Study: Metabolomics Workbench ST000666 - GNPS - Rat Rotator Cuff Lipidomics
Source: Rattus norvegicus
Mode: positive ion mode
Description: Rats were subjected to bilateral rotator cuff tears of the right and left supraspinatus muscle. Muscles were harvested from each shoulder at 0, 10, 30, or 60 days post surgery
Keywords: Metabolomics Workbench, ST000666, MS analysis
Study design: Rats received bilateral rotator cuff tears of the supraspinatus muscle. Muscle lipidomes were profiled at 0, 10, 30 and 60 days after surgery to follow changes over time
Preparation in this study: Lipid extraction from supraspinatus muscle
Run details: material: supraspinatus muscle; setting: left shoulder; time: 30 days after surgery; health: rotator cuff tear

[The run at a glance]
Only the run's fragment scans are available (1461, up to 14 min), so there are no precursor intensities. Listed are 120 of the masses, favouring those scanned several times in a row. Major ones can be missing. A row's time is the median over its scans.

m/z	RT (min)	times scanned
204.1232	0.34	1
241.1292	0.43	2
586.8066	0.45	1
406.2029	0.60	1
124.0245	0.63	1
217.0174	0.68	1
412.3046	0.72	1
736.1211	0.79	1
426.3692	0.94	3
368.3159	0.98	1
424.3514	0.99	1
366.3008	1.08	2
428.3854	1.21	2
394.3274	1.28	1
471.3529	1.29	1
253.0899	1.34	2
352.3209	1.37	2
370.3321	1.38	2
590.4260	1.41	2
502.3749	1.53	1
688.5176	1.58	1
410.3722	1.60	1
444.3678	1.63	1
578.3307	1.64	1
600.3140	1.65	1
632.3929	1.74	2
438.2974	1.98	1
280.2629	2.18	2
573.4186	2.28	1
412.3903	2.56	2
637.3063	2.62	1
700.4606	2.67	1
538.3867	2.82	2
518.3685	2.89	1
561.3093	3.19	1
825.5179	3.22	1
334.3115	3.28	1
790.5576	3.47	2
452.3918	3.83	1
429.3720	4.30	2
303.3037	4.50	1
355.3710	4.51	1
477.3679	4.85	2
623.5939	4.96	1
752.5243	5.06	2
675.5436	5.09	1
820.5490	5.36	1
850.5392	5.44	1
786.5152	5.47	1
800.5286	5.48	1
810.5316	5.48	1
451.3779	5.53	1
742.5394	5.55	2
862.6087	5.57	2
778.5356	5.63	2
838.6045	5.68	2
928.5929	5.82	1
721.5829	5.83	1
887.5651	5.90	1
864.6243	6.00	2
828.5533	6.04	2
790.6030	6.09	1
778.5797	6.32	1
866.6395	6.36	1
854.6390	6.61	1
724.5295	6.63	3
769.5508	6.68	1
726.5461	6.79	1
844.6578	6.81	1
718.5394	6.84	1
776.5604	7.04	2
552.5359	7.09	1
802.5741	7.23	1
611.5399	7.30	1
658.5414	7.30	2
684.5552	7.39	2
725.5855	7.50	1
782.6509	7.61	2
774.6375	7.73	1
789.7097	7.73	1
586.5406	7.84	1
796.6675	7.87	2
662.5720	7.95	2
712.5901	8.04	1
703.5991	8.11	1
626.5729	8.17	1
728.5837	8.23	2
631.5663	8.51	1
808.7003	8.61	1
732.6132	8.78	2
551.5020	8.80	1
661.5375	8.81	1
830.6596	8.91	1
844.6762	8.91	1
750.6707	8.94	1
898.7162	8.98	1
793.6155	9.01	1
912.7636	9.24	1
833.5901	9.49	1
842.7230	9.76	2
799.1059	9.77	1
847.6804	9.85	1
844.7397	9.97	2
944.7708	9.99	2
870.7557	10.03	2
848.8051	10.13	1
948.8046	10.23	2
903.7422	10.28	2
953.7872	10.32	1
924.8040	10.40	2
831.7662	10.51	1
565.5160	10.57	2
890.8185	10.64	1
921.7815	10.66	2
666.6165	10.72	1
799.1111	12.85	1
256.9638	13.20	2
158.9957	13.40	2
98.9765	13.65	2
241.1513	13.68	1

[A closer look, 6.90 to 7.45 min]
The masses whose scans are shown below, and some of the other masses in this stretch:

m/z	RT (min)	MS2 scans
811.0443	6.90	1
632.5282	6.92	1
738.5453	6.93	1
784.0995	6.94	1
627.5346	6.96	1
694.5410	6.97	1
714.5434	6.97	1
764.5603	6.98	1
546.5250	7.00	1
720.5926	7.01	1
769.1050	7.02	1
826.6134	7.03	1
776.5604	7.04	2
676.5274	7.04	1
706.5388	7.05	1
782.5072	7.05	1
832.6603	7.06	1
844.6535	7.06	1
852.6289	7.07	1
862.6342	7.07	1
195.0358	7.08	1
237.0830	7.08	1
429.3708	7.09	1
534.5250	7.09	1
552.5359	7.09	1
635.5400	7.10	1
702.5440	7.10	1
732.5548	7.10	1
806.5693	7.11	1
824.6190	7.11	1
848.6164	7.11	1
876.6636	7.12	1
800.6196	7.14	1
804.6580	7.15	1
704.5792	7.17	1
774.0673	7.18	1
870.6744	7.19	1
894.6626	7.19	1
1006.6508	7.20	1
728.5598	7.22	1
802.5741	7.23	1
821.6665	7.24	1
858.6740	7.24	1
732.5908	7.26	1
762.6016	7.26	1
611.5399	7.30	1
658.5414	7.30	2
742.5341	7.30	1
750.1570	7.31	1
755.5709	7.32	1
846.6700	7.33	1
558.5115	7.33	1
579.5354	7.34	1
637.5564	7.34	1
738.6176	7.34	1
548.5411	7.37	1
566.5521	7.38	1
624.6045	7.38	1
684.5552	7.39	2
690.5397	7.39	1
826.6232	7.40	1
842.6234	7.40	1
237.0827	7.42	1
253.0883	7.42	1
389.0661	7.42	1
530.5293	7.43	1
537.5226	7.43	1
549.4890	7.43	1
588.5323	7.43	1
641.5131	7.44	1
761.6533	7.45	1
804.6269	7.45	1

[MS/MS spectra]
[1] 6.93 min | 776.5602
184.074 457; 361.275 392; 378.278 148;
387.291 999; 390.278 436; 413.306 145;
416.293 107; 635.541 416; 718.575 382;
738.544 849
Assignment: Ion formula C45H79NO7P+; adduct and structure open. Confidence 0.99. Likely class: Glycerophospholipids.

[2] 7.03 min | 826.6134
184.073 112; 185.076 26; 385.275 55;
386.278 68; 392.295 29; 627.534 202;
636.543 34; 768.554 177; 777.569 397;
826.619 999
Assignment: Tentative composition C47H87NO8P+.

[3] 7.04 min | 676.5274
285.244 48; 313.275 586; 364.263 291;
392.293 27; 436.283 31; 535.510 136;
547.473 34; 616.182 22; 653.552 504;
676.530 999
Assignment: Ion C37H75NO7P+, likely [M+H]+ of C37H74NO7P; structure open. Confidence 0.99.

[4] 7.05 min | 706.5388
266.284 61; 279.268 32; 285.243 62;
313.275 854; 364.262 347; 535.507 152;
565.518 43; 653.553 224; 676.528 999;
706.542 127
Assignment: Losses from the precursor: CH2O to 676.528. Assigned ions: 676.528 C37H75NO7P+, 535.507 C35H67O3+, 313.275 C19H37O3+. Tentative composition C38H77NO8P+. Confidence 0.70. Likely class: Glycerophospholipids.

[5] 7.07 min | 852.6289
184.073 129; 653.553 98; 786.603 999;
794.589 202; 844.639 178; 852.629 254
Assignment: A weak lead: PC 40:6, C48H84NO8P, [M+NH4]+. The selected precursor is its M+1 isotope peak. Confidence 0.60.

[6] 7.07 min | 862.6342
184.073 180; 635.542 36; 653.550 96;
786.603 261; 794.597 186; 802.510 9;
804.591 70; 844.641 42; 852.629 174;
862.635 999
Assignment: [M+H]+ of PC 42:6, C50H88NO8P (rule-based lipid annotation). Sum composition; the individual chains are not resolved.

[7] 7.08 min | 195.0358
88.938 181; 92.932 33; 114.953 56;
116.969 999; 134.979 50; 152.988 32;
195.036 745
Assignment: Likely inorganic or metal-containing ion. Confidence 0.80.

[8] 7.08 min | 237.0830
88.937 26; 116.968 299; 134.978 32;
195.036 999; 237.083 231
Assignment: Likely inorganic or metal-containing ion. Confidence 0.93.

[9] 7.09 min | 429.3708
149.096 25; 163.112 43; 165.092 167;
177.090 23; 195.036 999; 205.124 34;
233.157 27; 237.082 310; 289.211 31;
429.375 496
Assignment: Ion formula C29H49O2+; adduct and structure open. A better scan would help confirm this. Much of the strong signal is not assigned to this ion.

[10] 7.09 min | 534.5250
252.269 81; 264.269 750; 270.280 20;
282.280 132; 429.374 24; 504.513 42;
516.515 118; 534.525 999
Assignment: Ion formula C35H68NO2+; adduct and structure open. Confidence 1.00. Likely class: Sphingolipids.

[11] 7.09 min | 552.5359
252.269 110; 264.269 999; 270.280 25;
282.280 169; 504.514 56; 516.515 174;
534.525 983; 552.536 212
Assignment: Fragments are those of a ceramide. Mass fits Cer 18:1;O2/17:0, C35H69NO3, as [M+H]+.

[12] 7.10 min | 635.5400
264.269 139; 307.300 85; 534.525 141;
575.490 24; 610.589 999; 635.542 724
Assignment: Likely inorganic or metal-containing ion. Confidence 0.80.

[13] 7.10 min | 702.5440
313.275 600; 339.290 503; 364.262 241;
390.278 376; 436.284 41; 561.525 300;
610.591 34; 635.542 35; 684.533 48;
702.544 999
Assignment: Ion formula C39H77NO7P+; adduct and structure open. Confidence 1.00. Likely class: Glycerophospholipids.

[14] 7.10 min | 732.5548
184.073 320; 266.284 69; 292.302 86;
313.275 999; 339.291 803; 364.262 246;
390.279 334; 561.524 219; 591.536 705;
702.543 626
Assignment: Ion formula C40H79NO8P+; adduct and structure open. Confidence 0.97. Likely class: Glycerophospholipids.

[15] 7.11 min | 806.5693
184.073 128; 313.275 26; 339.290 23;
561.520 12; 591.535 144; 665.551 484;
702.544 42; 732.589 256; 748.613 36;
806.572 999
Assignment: Assigned product ions: 591.535 C38H71O4+, 313.275 C19H37O3+, 184.073 C5H15NO4P+. Ion formula C46H81NO8P+; adduct and structure open. Confidence 0.99. Likely class: Glycerophospholipids.

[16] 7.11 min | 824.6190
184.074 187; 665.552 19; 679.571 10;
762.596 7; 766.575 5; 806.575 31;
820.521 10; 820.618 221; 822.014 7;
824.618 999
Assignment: Ion formula C47H87NO8P+; adduct and structure open.

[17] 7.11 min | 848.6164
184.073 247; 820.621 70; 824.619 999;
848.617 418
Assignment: Assigned product ions: 820.621 C48H87NO7P+, 184.073 C5H15NO4P+. Tentative composition C49H87NO8P+.

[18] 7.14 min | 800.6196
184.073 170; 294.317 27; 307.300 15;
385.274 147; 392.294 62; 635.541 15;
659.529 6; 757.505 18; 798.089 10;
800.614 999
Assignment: Tentative composition C45H87NO8P+. A better scan would help confirm this. Confidence 0.76.

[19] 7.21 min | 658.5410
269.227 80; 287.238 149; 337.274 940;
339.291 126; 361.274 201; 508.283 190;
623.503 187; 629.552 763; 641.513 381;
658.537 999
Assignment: Peaks explained: 641.513 C41H69O5+, 623.503 C41H67O4+, 361.274 C23H37O3+, 337.274 C21H37O3+. Level 3: DG 18:2_20:4 | C41H68O5 | [M+NH4]+. Chain lengths come from the fragments; sn-positions and double-bond positions are open.

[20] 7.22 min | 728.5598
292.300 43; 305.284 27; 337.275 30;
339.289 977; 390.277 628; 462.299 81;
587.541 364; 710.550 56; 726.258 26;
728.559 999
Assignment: Losses from the precursor: C2H8NO4P to 587.541. A weak lead: PE O-36:3, C41H78NO7P, [M+H]+. Confidence 0.55.

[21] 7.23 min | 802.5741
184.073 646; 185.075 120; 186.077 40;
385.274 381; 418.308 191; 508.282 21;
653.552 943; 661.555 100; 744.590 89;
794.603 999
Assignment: Losses from the precursor: C2H8NO4P to 661.555. Tentative composition C47H81NO7P+. Confidence 0.79. Likely class: Glycerophospholipids.

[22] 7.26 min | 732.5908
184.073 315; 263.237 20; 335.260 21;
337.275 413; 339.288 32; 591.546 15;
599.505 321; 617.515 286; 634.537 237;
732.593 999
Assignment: ether phosphatidylcholine; PC O-33:1; C41H82NO7P; [M+H]+. Sum composition; the individual chains are not resolved.

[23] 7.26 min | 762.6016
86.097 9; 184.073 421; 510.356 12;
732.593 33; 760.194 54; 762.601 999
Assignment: PC 34:0, C42H84NO8P, [M+H]+; phosphatidylcholine by its class-specific fragments. Sum composition; the individual chains are not resolved.

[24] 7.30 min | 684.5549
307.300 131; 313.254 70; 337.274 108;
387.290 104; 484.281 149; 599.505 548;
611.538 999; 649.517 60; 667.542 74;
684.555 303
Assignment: Tentative composition C43H74NO5+.

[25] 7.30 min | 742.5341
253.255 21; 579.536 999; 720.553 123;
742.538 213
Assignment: Tentative composition C39H78NNaO8P+. A better scan would help confirm this. Confidence 0.75.

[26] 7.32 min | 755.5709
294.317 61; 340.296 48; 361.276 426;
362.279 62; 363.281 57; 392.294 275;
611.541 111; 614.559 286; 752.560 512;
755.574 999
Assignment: Tentative composition C42H80N2O7P+.

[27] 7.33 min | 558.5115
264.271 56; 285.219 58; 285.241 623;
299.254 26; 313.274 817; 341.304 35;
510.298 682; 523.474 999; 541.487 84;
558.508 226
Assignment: [M+NH4]+ of DG 14:0_16:0, C33H64O5 (rule-based lipid annotation).

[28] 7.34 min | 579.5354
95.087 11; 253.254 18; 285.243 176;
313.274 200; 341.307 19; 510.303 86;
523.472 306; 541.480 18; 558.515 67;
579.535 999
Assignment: Losses from the precursor: C4H8 to 523.472. Assigned ions: 523.472 C33H63O4+, 341.307 C21H41O3+, 313.274 C19H37O3+, 285.243 C17H33O3+, 253.254 C17H33O+. Tentative composition C37H71O4+. Confidence 0.59.

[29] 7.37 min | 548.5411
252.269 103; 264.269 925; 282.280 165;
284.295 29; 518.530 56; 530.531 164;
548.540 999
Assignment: Ion formula C36H70NO2+; adduct and structure open. Confidence 1.00.

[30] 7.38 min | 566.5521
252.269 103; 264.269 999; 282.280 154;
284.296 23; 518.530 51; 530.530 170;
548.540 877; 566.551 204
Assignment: Level 3: Cer 18:1;O2/18:0 | C36H71NO3 | [M+H]+.

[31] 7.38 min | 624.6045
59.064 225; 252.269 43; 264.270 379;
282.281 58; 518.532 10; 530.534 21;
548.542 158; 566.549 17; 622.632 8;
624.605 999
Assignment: Likely inorganic or metal-containing ion. A better scan would help confirm this. Confidence 0.78.

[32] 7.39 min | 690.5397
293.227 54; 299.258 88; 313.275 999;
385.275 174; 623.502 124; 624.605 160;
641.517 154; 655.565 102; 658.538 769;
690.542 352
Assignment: Tentative composition C38H77NO7P+. A better scan would help confirm this. Confidence 0.54.

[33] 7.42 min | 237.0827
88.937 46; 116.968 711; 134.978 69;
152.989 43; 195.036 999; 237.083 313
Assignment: Likely inorganic or metal-containing ion. Confidence 0.93.

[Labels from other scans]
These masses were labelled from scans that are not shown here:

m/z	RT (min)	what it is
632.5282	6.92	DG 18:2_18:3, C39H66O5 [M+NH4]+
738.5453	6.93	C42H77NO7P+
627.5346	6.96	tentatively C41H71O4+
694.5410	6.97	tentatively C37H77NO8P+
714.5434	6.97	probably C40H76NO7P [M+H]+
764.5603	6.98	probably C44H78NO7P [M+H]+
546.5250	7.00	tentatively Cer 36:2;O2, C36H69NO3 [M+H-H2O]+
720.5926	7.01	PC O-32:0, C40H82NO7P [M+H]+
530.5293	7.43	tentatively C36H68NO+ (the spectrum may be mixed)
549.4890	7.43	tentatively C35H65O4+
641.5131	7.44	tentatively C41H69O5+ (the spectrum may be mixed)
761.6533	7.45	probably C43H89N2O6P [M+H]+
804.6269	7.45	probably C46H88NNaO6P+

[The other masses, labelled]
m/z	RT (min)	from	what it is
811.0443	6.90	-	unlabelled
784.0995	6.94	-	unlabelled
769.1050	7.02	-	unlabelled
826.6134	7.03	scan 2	perhaps an isotope peak of C47H87NO8P+
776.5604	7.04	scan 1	C45H79NO7P+
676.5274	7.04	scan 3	probably C37H74NO7P [M+H]+
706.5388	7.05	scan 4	tentatively C38H77NO8P+
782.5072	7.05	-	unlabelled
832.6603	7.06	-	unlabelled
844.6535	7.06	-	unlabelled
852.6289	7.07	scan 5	perhaps an isotope peak of C48H88N2O8P+
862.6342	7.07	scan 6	PC 42:6, C50H88NO8P [M+H]+
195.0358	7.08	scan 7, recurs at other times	probably an inorganic or metal-containing ion (perhaps background, or a peak's tail)
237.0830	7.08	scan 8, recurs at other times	probably an inorganic or metal-containing ion (perhaps background, or a peak's tail)
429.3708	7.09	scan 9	probably C29H49O2+ (the spectrum may be mixed)
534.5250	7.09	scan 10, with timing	probably [M+H-H2O]+ of the molecule that gives 552.5359 (Cer 18:1;O2/17:0)
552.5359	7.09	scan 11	Cer 18:1;O2/17:0, C35H69NO3 [M+H]+
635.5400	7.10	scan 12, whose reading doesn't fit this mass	unlabelled
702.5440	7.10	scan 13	C39H77NO7P+
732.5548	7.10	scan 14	C40H79NO8P+
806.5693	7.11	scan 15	C46H81NO8P+
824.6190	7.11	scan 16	probably C47H87NO8P+
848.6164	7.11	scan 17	tentatively C49H87NO8P+
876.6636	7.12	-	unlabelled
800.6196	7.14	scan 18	tentatively C45H87NO8P+
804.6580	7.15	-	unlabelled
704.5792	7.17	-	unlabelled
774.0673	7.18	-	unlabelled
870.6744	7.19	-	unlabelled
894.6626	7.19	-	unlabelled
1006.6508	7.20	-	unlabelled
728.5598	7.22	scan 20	tentatively PE O-36:3, C41H78NO7P [M+H]+
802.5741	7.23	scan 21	tentatively C47H81NO7P+
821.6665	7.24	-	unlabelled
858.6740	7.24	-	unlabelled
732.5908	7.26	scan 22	PC O-33:1, C41H82NO7P [M+H]+
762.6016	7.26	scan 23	PC 34:0, C42H84NO8P [M+H]+
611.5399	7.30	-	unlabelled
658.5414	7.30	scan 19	DG 18:2_20:4, C41H68O5 [M+NH4]+
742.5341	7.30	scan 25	tentatively C39H78NNaO8P+
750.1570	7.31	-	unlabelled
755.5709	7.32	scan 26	tentatively C42H80N2O7P+
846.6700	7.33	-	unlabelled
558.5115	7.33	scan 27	DG 14:0_16:0, C33H64O5 [M+NH4]+
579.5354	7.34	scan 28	tentatively C37H71O4+
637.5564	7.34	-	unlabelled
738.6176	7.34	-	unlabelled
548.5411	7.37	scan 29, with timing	probably [M+H-H2O]+ of the molecule that gives 566.5521 (Cer 18:1;O2/18:0)
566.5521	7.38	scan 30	Cer 18:1;O2/18:0, C36H71NO3 [M+H]+
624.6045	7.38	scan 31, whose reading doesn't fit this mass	unlabelled
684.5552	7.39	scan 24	tentatively C43H74NO5+
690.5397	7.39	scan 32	tentatively C38H77NO7P+
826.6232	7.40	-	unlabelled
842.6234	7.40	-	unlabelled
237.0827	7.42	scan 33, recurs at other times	probably an inorganic or metal-containing ion (perhaps background, or a peak's tail)
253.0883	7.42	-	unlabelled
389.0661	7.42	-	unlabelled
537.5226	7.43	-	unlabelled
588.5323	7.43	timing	probably [M+Na]+ of the molecule that gives 566.5521 (Cer 18:1;O2/18:0)

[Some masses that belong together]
- At 7.09 min, 2 masses probably come from one molecule, Cer 18:1;O2/17:0 (C35H69NO3): 552.5359 [M+H]+ and 534.5250 [M+H-H2O]+.
- At 7.38 min, 3 masses probably come from one molecule, Cer 18:1;O2/18:0 (C36H71NO3): 566.5521 [M+H]+, 588.5323 [M+Na]+ and 548.5411 [M+H-H2O]+.